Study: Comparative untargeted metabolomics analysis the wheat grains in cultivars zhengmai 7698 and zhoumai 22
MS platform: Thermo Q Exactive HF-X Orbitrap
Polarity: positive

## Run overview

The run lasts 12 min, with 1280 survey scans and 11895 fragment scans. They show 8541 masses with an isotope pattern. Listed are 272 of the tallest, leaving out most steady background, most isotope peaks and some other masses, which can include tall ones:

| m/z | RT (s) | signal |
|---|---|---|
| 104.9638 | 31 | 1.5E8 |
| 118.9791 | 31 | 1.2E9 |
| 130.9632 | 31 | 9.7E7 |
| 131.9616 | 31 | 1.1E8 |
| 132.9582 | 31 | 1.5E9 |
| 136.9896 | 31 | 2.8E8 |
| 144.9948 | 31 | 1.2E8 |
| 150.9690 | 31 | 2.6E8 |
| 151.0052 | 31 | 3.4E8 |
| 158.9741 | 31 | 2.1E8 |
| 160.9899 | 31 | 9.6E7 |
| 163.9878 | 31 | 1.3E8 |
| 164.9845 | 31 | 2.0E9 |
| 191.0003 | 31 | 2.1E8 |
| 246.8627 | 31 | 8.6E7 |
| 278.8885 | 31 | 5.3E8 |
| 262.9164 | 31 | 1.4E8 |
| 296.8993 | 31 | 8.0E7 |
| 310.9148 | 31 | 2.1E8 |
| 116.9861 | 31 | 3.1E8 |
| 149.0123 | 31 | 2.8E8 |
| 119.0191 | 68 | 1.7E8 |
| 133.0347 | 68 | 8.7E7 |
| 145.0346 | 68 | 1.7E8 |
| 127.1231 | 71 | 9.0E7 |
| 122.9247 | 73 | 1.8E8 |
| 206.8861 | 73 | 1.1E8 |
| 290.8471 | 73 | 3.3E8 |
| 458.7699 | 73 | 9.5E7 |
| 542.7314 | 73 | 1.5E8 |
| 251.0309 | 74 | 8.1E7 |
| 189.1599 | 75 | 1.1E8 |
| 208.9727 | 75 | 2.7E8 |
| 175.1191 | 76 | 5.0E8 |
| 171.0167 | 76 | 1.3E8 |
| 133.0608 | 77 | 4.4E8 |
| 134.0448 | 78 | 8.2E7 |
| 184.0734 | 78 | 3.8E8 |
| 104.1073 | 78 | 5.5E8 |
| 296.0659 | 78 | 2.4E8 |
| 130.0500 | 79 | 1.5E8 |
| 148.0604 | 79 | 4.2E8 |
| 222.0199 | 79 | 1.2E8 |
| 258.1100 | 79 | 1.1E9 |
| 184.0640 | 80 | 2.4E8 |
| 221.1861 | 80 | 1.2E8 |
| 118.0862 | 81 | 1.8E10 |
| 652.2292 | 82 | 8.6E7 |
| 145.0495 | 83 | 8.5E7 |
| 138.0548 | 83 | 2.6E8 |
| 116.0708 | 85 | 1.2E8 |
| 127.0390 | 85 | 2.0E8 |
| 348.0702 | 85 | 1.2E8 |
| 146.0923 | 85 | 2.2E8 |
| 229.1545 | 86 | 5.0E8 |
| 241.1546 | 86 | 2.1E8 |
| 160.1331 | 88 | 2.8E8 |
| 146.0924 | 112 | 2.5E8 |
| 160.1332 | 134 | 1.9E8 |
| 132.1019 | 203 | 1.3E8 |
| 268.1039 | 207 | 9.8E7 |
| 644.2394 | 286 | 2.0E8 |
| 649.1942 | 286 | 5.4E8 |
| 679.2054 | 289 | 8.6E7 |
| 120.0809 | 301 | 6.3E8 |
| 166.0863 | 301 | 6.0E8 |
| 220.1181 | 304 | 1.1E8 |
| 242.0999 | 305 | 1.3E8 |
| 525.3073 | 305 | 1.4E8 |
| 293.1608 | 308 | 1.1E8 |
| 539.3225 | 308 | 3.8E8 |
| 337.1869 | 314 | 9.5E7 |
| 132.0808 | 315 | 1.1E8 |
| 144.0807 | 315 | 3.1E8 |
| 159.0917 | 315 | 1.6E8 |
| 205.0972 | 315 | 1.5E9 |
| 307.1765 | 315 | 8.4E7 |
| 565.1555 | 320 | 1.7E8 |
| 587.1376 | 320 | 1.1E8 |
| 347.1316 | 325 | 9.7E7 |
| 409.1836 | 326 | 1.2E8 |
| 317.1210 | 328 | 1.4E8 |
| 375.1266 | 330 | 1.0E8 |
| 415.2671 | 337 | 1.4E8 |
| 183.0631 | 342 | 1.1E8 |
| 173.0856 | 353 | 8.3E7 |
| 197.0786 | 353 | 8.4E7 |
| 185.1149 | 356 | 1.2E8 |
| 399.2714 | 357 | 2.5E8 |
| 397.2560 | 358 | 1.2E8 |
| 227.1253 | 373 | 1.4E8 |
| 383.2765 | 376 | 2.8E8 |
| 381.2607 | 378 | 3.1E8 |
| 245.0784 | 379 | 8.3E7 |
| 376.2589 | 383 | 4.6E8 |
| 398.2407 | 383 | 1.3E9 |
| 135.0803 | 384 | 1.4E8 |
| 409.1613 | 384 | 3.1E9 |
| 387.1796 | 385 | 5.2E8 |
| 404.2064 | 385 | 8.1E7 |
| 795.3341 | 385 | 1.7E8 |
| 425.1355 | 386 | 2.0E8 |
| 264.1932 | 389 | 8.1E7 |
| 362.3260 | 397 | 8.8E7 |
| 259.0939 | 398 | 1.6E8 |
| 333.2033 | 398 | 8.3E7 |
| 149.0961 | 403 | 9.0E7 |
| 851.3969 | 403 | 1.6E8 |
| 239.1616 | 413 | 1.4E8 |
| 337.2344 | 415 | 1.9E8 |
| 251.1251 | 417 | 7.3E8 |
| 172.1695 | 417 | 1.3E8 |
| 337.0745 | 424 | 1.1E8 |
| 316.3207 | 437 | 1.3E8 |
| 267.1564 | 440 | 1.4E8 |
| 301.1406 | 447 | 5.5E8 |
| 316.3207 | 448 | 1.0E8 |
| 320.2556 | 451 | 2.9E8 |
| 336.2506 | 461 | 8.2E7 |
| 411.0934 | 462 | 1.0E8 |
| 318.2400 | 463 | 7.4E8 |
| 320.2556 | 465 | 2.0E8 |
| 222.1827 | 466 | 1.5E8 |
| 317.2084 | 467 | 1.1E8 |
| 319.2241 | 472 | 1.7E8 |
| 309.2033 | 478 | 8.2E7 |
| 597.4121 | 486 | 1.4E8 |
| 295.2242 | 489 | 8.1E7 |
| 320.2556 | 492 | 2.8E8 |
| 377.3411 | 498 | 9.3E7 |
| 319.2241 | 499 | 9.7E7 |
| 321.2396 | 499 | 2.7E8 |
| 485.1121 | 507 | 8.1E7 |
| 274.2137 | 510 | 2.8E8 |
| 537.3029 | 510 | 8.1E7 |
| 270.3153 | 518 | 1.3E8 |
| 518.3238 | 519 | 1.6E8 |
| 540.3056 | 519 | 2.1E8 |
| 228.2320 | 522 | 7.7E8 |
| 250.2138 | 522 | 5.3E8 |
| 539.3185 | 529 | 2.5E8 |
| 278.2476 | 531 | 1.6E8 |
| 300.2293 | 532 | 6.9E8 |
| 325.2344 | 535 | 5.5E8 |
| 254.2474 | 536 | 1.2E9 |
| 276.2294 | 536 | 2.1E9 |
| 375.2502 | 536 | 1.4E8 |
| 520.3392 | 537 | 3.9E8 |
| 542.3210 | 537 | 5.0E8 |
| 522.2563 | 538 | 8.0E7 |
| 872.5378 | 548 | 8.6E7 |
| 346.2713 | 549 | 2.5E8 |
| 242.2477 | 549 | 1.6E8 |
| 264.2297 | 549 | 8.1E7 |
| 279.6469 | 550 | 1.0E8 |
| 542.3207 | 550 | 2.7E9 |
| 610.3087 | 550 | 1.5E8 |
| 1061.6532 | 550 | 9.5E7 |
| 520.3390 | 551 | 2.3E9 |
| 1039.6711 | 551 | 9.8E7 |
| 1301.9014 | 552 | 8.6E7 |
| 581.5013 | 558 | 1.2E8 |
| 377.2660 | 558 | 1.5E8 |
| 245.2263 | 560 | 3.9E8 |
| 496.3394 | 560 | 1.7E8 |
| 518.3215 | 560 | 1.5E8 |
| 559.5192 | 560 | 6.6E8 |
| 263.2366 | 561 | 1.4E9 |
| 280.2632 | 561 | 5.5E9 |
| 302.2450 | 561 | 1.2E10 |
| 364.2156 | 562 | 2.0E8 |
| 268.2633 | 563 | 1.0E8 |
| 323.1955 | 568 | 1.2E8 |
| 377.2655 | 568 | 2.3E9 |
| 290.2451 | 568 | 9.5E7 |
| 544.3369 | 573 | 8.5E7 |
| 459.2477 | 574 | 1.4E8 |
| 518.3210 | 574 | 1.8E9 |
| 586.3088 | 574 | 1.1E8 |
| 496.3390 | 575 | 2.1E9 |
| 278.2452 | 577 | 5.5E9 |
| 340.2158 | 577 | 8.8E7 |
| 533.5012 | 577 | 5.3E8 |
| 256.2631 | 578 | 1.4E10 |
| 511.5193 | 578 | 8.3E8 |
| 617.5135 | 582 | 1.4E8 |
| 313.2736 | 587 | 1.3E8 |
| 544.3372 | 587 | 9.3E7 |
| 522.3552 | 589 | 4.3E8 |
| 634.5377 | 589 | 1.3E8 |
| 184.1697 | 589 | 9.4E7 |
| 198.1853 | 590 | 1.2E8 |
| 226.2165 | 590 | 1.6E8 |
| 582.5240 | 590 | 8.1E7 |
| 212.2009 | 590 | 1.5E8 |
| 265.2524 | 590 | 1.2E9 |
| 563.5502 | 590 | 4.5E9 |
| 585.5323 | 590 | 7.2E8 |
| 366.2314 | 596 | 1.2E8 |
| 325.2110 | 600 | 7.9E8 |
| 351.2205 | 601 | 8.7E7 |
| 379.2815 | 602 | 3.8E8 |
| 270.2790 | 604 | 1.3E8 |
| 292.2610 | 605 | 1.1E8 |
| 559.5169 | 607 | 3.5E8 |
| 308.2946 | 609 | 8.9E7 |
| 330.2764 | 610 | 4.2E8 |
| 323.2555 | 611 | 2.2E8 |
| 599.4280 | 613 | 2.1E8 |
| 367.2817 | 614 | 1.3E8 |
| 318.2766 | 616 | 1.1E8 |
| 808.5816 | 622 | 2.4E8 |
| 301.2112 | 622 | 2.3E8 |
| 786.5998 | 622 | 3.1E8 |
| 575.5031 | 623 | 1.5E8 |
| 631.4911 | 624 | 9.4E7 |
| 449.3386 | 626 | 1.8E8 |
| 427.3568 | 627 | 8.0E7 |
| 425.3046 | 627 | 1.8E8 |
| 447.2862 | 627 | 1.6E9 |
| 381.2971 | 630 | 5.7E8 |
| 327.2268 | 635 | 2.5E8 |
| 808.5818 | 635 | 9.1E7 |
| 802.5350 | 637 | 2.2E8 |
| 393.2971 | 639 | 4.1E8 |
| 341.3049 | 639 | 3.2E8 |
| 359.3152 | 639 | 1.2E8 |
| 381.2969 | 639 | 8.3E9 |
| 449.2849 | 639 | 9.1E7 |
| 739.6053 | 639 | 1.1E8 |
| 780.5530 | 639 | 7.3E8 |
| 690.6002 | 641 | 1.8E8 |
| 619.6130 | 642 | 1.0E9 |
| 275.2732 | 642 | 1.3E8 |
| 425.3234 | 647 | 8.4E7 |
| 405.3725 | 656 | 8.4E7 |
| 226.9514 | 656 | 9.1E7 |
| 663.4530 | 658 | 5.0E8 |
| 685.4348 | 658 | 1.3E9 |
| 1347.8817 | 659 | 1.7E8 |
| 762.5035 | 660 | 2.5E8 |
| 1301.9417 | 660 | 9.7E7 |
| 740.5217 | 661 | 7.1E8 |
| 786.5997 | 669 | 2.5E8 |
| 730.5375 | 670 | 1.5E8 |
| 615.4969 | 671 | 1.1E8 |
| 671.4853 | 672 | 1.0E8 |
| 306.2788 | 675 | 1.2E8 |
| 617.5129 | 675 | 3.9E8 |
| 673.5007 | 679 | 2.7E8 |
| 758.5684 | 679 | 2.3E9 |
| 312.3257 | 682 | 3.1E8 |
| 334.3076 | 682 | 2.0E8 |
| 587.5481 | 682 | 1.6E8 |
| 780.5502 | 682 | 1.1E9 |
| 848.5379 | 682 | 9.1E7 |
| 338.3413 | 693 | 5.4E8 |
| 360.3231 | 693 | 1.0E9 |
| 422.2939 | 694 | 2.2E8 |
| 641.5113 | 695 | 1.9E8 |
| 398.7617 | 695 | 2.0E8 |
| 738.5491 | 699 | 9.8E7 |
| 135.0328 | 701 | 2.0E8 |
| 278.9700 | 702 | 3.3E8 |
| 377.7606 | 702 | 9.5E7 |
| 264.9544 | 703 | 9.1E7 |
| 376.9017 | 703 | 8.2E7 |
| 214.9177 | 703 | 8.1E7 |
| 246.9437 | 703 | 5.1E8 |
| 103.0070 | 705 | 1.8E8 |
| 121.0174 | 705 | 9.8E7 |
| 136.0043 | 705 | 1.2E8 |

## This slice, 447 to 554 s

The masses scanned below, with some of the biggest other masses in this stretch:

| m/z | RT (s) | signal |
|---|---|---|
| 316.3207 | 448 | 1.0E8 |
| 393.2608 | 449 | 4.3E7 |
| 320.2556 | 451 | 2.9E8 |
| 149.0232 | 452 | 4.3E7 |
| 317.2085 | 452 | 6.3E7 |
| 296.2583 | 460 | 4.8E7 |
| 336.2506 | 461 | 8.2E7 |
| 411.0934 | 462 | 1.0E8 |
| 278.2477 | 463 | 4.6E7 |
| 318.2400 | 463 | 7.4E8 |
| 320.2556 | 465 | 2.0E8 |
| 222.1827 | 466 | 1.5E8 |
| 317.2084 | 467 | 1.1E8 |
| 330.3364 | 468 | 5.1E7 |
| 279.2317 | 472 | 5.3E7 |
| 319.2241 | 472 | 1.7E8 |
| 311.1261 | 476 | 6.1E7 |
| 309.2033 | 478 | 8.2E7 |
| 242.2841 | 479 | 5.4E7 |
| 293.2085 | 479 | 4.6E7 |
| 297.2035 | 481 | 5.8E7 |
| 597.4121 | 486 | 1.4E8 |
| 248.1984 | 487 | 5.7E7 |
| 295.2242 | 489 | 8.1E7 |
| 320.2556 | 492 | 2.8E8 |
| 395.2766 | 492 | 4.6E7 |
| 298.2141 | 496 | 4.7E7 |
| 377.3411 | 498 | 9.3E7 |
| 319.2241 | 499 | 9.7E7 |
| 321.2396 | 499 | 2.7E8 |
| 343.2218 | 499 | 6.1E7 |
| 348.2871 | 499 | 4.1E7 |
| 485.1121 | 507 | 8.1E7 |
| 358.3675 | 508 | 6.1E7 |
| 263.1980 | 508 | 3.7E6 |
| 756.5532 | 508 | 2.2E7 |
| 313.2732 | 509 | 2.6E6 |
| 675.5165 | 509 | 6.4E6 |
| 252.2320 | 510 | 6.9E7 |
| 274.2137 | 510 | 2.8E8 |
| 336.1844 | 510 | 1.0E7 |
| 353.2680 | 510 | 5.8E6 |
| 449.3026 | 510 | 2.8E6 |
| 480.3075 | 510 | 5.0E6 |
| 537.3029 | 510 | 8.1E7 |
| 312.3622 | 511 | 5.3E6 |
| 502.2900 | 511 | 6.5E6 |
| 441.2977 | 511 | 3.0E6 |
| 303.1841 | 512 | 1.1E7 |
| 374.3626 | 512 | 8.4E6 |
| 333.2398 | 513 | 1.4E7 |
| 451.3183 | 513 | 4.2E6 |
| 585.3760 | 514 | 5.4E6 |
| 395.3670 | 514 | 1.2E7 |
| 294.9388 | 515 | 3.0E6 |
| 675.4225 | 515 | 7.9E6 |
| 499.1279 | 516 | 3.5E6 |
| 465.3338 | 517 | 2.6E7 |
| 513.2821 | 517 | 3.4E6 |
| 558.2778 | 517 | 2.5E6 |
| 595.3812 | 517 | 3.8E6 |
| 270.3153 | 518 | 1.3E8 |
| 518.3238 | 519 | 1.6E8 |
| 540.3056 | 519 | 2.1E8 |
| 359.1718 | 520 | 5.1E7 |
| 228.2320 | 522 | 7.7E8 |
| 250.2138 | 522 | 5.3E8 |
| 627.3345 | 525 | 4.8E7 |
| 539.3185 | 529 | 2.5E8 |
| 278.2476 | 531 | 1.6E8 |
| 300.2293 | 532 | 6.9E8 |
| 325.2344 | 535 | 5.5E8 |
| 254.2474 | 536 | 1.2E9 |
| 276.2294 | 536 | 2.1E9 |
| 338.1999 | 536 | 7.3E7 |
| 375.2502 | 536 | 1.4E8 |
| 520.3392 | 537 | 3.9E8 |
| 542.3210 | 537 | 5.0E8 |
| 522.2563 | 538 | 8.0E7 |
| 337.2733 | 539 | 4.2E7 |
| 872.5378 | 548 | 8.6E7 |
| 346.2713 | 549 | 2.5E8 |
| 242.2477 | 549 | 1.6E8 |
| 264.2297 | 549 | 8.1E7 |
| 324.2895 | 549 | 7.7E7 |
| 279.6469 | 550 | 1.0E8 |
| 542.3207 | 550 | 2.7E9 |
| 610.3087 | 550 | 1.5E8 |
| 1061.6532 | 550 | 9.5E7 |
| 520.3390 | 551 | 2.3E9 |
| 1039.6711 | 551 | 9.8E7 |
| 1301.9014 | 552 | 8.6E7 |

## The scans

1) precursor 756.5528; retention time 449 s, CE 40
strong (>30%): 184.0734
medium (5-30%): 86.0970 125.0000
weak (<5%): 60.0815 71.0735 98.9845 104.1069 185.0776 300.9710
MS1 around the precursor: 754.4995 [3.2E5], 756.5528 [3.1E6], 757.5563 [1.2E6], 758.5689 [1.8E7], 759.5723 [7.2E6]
Fragments are those of a phosphatidylcholine. Mass fits PC 34:3, C42H78NO8P, as [M+H]+. Only the total of carbons and double bonds is known.
Fragment ions:
  m/z 60.0815 C3H10N+
  m/z 86.0970 C5H12N+
  m/z 125.0000 C2H6O4P+
  m/z 184.0734 C5H15NO4P+

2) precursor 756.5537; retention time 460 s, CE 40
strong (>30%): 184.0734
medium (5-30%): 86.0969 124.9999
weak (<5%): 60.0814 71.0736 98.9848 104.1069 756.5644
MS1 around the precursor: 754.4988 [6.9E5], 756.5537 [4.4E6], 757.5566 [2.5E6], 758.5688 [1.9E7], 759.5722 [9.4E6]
Fragments are those of a phosphatidylcholine. Mass fits PC 34:3, C42H78NO8P, as [M+H]+.
Fragment ions:
  m/z 86.0969 C5H12N+
  m/z 124.9999 C2H6O4P+
  m/z 184.0734 C5H15NO4P+
  m/z 756.5644 precursor

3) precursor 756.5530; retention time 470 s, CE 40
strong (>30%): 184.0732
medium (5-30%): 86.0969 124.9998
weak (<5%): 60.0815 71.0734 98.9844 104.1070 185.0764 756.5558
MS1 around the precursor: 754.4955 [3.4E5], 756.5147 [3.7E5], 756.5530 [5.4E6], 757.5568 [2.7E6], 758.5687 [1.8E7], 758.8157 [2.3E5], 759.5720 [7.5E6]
phosphatidylcholine; PC 34:3; C42H78NO8P; [M+H]+.
Fragment ions:
  m/z 60.0815 C3H10N+
  m/z 86.0969 C5H12N+
  m/z 124.9998 C2H6O4P+
  m/z 184.0732 C5H15NO4P+
  m/z 756.5558 precursor

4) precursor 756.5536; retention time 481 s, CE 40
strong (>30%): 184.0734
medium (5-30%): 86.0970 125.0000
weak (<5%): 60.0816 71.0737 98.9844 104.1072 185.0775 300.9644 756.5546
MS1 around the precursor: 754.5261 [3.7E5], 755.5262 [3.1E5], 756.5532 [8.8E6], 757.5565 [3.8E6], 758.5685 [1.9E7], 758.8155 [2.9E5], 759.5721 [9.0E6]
PC 34:3, C42H78NO8P, [M+H]+; phosphatidylcholine by its class-specific fragments.
Fragment ions:
  m/z 86.0970 C5H12N+
  m/z 125.0000 C2H6O4P+
  m/z 184.0734 C5H15NO4P+
  m/z 756.5546 precursor

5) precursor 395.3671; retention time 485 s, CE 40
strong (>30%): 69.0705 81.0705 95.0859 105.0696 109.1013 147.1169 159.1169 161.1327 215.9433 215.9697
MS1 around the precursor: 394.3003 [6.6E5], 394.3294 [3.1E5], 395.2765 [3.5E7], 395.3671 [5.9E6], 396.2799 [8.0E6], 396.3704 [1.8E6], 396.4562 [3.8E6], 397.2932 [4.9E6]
C29H47+; most likely C29H50O2 as [M+H-2H2O]+. No structure assigned. Confidence 0.82. Class: Steroids and steroid derivatives. The spectrum may be mixed.
Fragment ions:
  m/z 69.0705 C5H9+
  m/z 81.0705 C6H9+
  m/z 95.0859 C7H11+
  m/z 105.0696 C8H9+
  m/z 109.1013 C8H13+
  m/z 147.1169 C11H15+
  m/z 159.1169 C12H15+
  m/z 161.1327 C12H17+

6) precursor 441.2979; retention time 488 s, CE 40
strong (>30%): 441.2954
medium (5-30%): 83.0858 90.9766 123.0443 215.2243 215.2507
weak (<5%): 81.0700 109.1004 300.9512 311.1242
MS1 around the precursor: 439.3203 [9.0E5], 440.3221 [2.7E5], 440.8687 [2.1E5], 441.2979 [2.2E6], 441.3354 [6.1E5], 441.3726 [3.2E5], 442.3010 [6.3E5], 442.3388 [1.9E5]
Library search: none. No formula scored well. Low-mass fragments fit 123.0443 C7H7O2+, 83.0858 C6H11+, 81.0700 C6H9+.

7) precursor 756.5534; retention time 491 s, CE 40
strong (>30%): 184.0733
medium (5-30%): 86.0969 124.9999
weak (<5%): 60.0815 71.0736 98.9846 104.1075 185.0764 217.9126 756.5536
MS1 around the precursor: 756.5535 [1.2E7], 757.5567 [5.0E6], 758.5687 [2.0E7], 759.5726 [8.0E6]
PC 34:3, C42H78NO8P, [M+H]+; phosphatidylcholine by its class-specific fragments.
Fragment ions:
  m/z 86.0969 C5H12N+
  m/z 124.9999 C2H6O4P+
  m/z 184.0733 C5H15NO4P+
  m/z 756.5536 precursor

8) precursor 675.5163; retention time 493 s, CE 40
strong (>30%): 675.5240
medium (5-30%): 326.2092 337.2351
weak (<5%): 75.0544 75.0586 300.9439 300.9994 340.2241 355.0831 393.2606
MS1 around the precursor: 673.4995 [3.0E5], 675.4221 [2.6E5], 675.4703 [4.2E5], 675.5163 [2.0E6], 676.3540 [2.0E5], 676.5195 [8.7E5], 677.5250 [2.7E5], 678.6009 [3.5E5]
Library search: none. No formula scored well.

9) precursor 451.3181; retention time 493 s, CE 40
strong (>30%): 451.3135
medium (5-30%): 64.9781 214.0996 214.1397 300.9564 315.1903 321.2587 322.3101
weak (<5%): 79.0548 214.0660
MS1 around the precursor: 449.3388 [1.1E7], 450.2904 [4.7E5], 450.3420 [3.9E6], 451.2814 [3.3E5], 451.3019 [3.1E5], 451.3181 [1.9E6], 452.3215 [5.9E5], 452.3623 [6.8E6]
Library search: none. No formula scored well. Low-mass fragments fit 79.0548 C6H7+.

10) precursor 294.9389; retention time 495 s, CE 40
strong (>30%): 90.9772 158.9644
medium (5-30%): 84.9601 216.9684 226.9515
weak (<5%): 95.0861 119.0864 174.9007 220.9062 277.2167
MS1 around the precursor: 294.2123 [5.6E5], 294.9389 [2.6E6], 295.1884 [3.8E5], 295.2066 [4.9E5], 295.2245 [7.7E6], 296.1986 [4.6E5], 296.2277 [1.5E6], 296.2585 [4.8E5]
Likely salt cluster ion. Confidence 0.80. The spectrum may be mixed.

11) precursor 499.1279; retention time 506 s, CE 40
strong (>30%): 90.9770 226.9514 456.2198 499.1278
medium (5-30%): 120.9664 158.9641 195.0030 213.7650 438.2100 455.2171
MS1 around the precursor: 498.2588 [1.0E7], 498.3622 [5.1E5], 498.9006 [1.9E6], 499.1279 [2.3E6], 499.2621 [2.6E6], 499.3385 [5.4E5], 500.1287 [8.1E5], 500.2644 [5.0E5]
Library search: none. No formula scored well. The spectrum may be mixed.

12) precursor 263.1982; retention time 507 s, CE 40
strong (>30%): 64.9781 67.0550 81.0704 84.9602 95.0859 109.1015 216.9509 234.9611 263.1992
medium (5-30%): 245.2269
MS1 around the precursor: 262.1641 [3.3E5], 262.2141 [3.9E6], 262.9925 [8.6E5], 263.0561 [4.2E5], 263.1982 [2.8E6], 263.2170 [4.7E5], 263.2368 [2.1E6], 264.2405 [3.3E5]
Tentative composition C15H28NaO2+. Confidence 0.71. The spectrum may be mixed.
Fragment ions:
  m/z 67.0550 C5H7+
  m/z 81.0704 C6H9+
  m/z 95.0859 C7H11+
  m/z 109.1015 C8H13+
  m/z 263.1992 precursor

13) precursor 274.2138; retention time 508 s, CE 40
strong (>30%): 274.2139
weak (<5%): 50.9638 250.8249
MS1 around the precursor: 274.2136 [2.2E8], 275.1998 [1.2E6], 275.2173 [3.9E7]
The ion is C16H29NNaO+. Another ion of the same compound would help confirm this.

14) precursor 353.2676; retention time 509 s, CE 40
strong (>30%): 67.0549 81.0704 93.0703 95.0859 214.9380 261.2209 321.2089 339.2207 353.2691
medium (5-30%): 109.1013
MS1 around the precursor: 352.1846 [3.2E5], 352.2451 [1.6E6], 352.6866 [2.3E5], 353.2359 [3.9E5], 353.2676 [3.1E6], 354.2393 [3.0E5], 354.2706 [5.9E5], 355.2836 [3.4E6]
C21H37O4+; most likely C21H36O4 as [M+H]+. No structure assigned. Confidence 0.80.
Fragment ions:
  m/z 67.0549 C5H7+
  m/z 81.0704 C6H9+
  m/z 93.0703 C7H9+
  m/z 95.0859 C7H11+
  m/z 109.1013 C8H13+
  m/z 261.2209 C18H29O+
  m/z 353.2691 precursor

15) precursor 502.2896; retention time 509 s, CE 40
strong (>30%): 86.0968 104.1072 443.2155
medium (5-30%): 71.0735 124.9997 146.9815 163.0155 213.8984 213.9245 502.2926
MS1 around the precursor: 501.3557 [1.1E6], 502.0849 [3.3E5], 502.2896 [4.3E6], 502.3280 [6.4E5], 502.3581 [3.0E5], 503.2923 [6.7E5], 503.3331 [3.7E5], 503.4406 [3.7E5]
C23H46NNaO7P+; most likely C23H46NO7P as [M+Na]+. No structure assigned. Confidence 0.97. Class: Glycerophospholipids.
Fragment ions:
  m/z 86.0968 C5H12N+
  m/z 104.1072 C5H14NO+
  m/z 146.9815 C2H5NaO4P+
  m/z 502.2926 precursor

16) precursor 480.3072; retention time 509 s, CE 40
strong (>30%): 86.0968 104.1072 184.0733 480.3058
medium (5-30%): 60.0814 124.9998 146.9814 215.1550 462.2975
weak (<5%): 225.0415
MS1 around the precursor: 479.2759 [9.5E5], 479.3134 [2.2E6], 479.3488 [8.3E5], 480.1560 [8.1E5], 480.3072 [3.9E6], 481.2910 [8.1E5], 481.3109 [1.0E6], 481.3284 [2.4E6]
Comes out with scan 15, and together they fit one molecule, C23H46NO7P, as [M+Na]+ there and [M+H]+ here. Going by this scan only: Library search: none. No formula scored well. Low-mass fragments fit 104.1072 C5H14NO+, 86.0968 C5H12N+, 60.0814 C3H10N+. Possible markers: 104.1072 (choline).

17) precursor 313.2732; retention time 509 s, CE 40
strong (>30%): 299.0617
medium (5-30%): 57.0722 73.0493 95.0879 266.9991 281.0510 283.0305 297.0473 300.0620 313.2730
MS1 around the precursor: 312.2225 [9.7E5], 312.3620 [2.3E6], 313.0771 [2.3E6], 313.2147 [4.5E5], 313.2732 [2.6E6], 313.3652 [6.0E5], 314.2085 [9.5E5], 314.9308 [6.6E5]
Likely siloxane background ion. Confidence 0.95. The spectrum may be mixed.

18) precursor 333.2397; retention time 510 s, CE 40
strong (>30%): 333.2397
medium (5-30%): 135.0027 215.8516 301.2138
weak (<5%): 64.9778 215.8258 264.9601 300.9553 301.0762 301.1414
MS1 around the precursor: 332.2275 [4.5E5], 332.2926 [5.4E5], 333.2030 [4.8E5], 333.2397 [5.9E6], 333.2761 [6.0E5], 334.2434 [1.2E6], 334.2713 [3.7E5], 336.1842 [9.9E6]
The ion is C19H34NaO3+. Another ion of the same compound would help confirm this.

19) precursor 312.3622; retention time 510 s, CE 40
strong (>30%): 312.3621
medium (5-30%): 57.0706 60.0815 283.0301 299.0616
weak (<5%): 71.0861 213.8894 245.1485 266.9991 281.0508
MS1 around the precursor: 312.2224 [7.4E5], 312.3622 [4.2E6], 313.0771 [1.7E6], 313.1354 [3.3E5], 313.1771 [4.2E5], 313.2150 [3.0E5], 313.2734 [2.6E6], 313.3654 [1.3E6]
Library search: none. No formula scored well. Low-mass fragments fit 71.0861 C5H11+, 60.0815 C3H10N+, 57.0706 C4H9+.

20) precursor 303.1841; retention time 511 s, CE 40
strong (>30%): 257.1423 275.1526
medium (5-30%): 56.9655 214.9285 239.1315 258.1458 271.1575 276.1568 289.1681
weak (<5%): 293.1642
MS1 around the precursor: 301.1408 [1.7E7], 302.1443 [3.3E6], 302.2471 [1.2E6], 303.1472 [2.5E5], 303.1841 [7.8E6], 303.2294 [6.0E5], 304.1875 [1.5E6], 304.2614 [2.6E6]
Likely metal adduct ion. Confidence 0.65.

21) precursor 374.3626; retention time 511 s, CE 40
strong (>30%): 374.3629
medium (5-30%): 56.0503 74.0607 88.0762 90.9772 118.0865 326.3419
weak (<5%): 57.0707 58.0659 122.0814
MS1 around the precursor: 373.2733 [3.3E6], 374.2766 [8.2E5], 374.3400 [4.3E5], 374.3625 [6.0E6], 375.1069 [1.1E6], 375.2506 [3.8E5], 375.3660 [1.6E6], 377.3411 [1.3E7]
[M+H]+ of C22H47NO3; a weak lead is N,N-bis(2-hydroxyethyl)octadecan-1-amine oxide, CCCCCCCCCCCCCCCCCC[N+]([O-])(CCO)CCO or something close to it. Confidence 0.57. Class: Organonitrogen compounds.
Fragment ions:
  m/z 56.0503 C3H6N+
  m/z 57.0707 C4H9+
  m/z 58.0659 C3H8N+
  m/z 74.0607 C3H8NO+
  m/z 88.0762 C4H10NO+
  m/z 118.0865 C5H12NO2+
  m/z 122.0814 C4H12NO3+
  m/z 326.3419 C21H44NO+
  m/z 374.3629 precursor

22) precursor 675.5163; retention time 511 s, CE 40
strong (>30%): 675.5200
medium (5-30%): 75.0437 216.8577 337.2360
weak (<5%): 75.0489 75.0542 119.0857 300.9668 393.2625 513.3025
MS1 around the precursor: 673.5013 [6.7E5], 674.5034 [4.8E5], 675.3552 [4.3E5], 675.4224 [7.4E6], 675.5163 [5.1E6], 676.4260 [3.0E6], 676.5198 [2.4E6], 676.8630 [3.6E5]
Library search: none. No formula scored well. Low-mass fragments fit 119.0857 C9H11+, 75.0437 C3H7O2+. The spectrum may be mixed.

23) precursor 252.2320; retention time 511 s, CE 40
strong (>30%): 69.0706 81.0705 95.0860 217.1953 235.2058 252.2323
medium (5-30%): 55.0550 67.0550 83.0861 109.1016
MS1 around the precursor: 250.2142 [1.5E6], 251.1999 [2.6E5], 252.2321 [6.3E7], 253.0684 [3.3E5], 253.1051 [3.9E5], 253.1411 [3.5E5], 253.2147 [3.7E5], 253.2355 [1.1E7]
A weak lead: FA 16:2 amide, C16H29NO, [M+H]+. Confidence 0.54.
Fragment ions:
  m/z 55.0550 C4H7+
  m/z 67.0550 C5H7+
  m/z 69.0706 C5H9+
  m/z 81.0705 C6H9+
  m/z 83.0861 C6H11+
  m/z 95.0860 C7H11+
  m/z 109.1016 C8H13+
  m/z 217.1953 C16H25+
  m/z 235.2058 C16H27O+
  m/z 252.2323 precursor

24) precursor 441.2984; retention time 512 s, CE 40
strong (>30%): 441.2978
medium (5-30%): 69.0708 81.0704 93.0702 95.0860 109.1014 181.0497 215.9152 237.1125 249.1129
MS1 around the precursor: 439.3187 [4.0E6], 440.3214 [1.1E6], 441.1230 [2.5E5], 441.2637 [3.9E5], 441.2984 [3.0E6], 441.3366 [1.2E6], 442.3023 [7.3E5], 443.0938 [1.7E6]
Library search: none. No formula scored well. Low-mass fragments fit 109.1014 C8H13+, 95.0860 C7H11+, 93.0702 C7H9+, 81.0704 C6H9+, 69.0708 C5H9+.

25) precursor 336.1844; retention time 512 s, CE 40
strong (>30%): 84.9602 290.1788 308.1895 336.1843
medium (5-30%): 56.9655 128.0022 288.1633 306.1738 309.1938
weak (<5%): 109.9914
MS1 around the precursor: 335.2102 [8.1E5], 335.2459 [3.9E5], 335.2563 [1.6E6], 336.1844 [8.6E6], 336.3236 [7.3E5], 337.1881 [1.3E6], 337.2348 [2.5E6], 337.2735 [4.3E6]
Probably not a sample metabolite as such: calcium adduct ion, CaC17H30NO3+. Confidence 0.51.

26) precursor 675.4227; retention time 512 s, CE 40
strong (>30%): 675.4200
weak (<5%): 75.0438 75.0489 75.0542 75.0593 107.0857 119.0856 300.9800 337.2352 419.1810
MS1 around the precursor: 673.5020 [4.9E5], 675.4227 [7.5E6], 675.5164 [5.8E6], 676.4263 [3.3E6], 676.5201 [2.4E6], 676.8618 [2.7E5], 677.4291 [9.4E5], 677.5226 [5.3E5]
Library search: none. No formula scored well. Low-mass fragments fit 119.0856 C9H11+, 107.0857 C8H11+, 75.0438 C3H7O2+.

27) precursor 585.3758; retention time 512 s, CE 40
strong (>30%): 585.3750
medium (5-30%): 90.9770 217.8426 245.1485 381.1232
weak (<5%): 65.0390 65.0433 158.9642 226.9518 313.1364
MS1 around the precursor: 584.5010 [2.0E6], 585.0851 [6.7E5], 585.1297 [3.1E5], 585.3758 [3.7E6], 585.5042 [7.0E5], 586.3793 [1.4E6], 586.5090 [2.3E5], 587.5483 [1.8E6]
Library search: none. No formula scored well. Low-mass fragments fit 65.0390 C5H5+.

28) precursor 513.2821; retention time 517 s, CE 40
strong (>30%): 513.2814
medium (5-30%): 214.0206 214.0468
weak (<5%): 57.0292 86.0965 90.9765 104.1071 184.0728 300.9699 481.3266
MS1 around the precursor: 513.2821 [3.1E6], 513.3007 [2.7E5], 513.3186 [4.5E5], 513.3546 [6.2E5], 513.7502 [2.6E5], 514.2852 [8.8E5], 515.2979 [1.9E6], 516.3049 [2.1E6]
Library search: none. No formula scored well. Low-mass fragments fit 104.1071 C5H14NO+, 86.0965 C5H12N+. Possible markers: 104.1071 (choline).

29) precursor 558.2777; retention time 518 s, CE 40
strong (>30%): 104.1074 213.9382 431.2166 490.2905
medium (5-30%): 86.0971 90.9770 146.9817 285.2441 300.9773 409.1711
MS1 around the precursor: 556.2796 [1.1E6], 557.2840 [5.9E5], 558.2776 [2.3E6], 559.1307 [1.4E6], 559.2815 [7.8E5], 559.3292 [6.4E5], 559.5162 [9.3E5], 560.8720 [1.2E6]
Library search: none. No formula scored well. Low-mass fragments fit 104.1074 C5H14NO+, 86.0971 C5H12N+. Possible markers: 104.1074 (choline), 86.0971 (leucine or isoleucine immonium).

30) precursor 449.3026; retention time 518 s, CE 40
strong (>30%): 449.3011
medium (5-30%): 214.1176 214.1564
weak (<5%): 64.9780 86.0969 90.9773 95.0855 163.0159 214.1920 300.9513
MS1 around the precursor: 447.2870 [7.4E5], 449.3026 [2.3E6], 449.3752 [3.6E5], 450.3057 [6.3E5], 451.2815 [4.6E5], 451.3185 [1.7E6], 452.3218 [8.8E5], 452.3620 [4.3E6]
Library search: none. No formula scored well. Low-mass fragments fit 95.0855 C7H11+, 86.0969 C5H12N+. Possible markers: 86.0969 (leucine or isoleucine immonium).

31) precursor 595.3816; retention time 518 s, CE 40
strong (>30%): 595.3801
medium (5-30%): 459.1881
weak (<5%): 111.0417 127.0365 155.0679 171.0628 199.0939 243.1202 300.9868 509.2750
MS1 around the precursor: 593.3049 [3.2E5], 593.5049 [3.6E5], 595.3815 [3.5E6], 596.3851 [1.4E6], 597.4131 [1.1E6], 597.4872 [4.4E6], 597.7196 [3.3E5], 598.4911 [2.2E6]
C31H56NaO9+; most likely C31H56O9 as [M+Na]+. No structure assigned. This scan alone may not settle the call. Confidence 0.75.
Fragment ions:
  m/z 111.0417 C4H8NaO2+
  m/z 127.0365 C4H8NaO3+
  m/z 155.0679 C6H12NaO3+
  m/z 171.0628 C6H12NaO4+
  m/z 199.0939 C8H16NaO4+
  m/z 243.1202 C10H20NaO5+
  m/z 509.2750 C25H42NaO9+
  m/z 595.3801 precursor
Structure candidates for C31H56O9 [M+Na]+, most likely first:
  CCCCCCC(C)(C)c1ccc(OCCOCCOCCOCCOCCOCCOCCOCCO)cc1 0.07
  CCCCCCCCCc1ccc(OCCOCCOCCOCCOCCOCCOCCOCCO)cc1 0.05
  not listed 0.88

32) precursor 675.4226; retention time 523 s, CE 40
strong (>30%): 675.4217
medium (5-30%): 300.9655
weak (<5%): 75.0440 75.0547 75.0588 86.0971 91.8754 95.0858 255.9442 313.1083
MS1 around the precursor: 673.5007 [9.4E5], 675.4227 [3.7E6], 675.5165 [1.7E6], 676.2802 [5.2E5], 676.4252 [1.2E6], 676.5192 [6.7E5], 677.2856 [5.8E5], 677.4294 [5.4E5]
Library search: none. No formula scored well. Low-mass fragments fit 95.0858 C7H11+, 86.0971 C5H12N+, 75.0547 C2H7N2O+, 75.0440 C3H7O2+.

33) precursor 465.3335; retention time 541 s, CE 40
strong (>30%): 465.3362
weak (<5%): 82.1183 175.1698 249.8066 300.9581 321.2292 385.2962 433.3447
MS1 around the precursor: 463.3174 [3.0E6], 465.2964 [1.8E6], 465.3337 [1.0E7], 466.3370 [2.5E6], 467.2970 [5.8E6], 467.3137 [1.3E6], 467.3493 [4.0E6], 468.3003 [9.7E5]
The ion is C29H46NaO3+. Another ion of the same compound would help confirm this.

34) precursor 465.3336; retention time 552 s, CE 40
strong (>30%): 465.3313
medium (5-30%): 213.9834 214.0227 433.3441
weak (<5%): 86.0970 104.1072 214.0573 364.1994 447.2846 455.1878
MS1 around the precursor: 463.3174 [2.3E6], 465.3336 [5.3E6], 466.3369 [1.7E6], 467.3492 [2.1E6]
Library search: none. No formula scored well. Low-mass fragments fit 104.1072 C5H14NO+, 86.0970 C5H12N+. Possible markers: 104.1072 (choline), 86.0970 (leucine or isoleucine immonium).

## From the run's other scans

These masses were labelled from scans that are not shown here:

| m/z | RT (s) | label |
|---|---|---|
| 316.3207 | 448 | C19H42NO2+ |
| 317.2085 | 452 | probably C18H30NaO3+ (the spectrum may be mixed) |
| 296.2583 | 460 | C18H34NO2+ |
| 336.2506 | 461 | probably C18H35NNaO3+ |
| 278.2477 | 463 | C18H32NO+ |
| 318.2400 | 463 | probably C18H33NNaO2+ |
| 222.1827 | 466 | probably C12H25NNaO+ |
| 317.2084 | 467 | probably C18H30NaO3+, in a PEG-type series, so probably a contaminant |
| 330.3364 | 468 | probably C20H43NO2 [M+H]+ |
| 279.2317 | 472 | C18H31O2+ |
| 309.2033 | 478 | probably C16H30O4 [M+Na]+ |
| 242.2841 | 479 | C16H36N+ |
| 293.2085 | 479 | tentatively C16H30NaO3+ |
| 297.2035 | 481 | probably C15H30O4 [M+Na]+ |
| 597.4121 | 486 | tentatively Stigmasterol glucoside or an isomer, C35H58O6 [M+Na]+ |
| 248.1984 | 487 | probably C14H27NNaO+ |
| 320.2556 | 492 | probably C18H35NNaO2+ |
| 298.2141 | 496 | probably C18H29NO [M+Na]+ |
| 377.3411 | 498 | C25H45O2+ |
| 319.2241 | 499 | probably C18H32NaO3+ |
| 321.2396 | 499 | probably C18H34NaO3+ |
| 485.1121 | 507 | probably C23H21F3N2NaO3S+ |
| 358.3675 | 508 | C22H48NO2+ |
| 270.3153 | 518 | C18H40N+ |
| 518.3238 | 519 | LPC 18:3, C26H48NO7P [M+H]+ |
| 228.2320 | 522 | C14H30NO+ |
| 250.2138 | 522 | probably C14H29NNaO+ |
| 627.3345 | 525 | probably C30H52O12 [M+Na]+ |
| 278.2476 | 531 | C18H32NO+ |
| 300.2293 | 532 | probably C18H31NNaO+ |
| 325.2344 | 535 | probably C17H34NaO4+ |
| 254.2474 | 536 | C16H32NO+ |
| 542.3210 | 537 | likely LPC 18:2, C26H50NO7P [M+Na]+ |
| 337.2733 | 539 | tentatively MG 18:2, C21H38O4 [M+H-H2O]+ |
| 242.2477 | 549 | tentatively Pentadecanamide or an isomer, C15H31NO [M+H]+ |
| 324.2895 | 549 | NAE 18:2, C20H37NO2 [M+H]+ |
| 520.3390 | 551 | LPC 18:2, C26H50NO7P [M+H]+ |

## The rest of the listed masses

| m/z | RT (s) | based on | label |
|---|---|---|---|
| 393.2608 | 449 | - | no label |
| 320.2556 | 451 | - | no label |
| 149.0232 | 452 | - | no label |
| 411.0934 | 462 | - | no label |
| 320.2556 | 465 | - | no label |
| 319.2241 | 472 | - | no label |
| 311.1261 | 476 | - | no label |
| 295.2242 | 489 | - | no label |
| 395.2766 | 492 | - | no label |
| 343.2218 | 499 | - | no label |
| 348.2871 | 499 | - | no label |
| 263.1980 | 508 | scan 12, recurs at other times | tentatively C15H28NaO2+ (the spectrum may be mixed) (perhaps background, or a peak's tail) |
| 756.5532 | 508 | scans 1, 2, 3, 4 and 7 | PC 34:3, C42H78NO8P [M+H]+ |
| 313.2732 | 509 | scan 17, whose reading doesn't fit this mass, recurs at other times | no label (perhaps background, or a peak's tail) |
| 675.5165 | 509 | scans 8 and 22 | no label |
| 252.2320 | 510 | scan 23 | tentatively FA 16:2 amide, C16H29NO [M+H]+ |
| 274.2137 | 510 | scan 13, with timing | probably [M+Na]+ of the molecule that gives 252.2320 (tentatively FA 16:2 amide) |
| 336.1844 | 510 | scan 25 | probably a calcium adduct ion |
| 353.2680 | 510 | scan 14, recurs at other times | probably C21H36O4 [M+H]+ (perhaps background, or a peak's tail) |
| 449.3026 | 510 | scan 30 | no label |
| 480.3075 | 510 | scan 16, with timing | probably [M+H]+ of the molecule that gives 502.2900 (C23H46NO7P) |
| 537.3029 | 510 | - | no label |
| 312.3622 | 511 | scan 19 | no label |
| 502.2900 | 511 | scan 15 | probably C23H46NO7P [M+Na]+ |
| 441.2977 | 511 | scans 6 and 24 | no label |
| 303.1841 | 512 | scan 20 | probably a metal adduct ion |
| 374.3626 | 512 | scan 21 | tentatively N,N-bis(2-hydroxyethyl)octadecan-1-amine oxide or an isomer, C22H47NO3 [M+H]+, usually a lab contaminant |
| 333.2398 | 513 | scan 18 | probably C19H34NaO3+ |
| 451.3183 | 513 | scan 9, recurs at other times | no label (perhaps background, or a peak's tail) |
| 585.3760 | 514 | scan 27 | no label |
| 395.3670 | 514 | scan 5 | probably C29H50O2 [M+H-2H2O]+ (the spectrum may be mixed) |
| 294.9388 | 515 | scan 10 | probably a salt cluster ion |
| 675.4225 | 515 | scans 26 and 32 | no label |
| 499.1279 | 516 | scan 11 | no label |
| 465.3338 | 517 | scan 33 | probably C29H46NaO3+ |
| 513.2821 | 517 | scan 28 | no label |
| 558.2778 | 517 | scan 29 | no label |
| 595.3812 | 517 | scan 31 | probably C31H56O9 [M+Na]+ |
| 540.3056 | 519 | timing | probably [M+Na]+ of the molecule that gives 518.3238 (LPC 18:3) |
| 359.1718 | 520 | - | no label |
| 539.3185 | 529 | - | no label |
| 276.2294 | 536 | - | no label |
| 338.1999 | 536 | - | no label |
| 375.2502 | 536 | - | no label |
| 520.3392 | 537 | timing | probably [M+H]+ of the molecule that gives 542.3210 (likely LPC 18:2) |
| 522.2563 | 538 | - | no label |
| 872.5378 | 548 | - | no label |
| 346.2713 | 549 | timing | probably [M+Na]+ of the molecule that gives 324.2895 (NAE 18:2) |
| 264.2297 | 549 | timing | probably [M+Na]+ of the molecule that gives 242.2477 (tentatively Pentadecanamide or an isomer) |
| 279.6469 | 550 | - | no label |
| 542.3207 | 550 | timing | probably [M+Na]+ of the molecule that gives 520.3390 (LPC 18:2) |
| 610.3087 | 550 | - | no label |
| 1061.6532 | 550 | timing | probably [2M+Na]+ of the molecule that gives 520.3390 (LPC 18:2) |
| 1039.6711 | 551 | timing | probably [2M+H]+ of the molecule that gives 520.3390 (LPC 18:2) |
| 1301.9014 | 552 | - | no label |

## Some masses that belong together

- At 510 s, 2 masses probably come from one molecule, tentatively FA 16:2 amide (C16H29NO): 252.2320 [M+H]+ and 274.2137 [M+Na]+.
- At 511 s, 2 masses probably come from one molecule, C23H46NO7P: 502.2900 [M+Na]+ and 480.3075 [M+H]+.
- At 519 s, 2 masses probably come from one molecule, LPC 18:3 (C26H48NO7P): 518.3238 [M+H]+ and 540.3056 [M+Na]+.
- At 537 s, 2 masses probably come from one molecule, likely LPC 18:2 (C26H50NO7P): 542.3210 [M+Na]+ and 520.3392 [M+H]+.
- At 549 s, 2 masses probably come from one molecule, NAE 18:2 (C20H37NO2): 324.2895 [M+H]+ and 346.2713 [M+Na]+.
- At 549 s, 2 masses probably come from one molecule, tentatively Pentadecanamide or an isomer (C15H31NO): 242.2477 [M+H]+ and 264.2297 [M+Na]+.
- At 551 s, 4 masses probably come from one molecule, LPC 18:2 (C26H50NO7P): 520.3390 [M+H]+, 542.3207 [M+Na]+, 1039.6711 [2M+H]+ and 1061.6532 [2M+Na]+.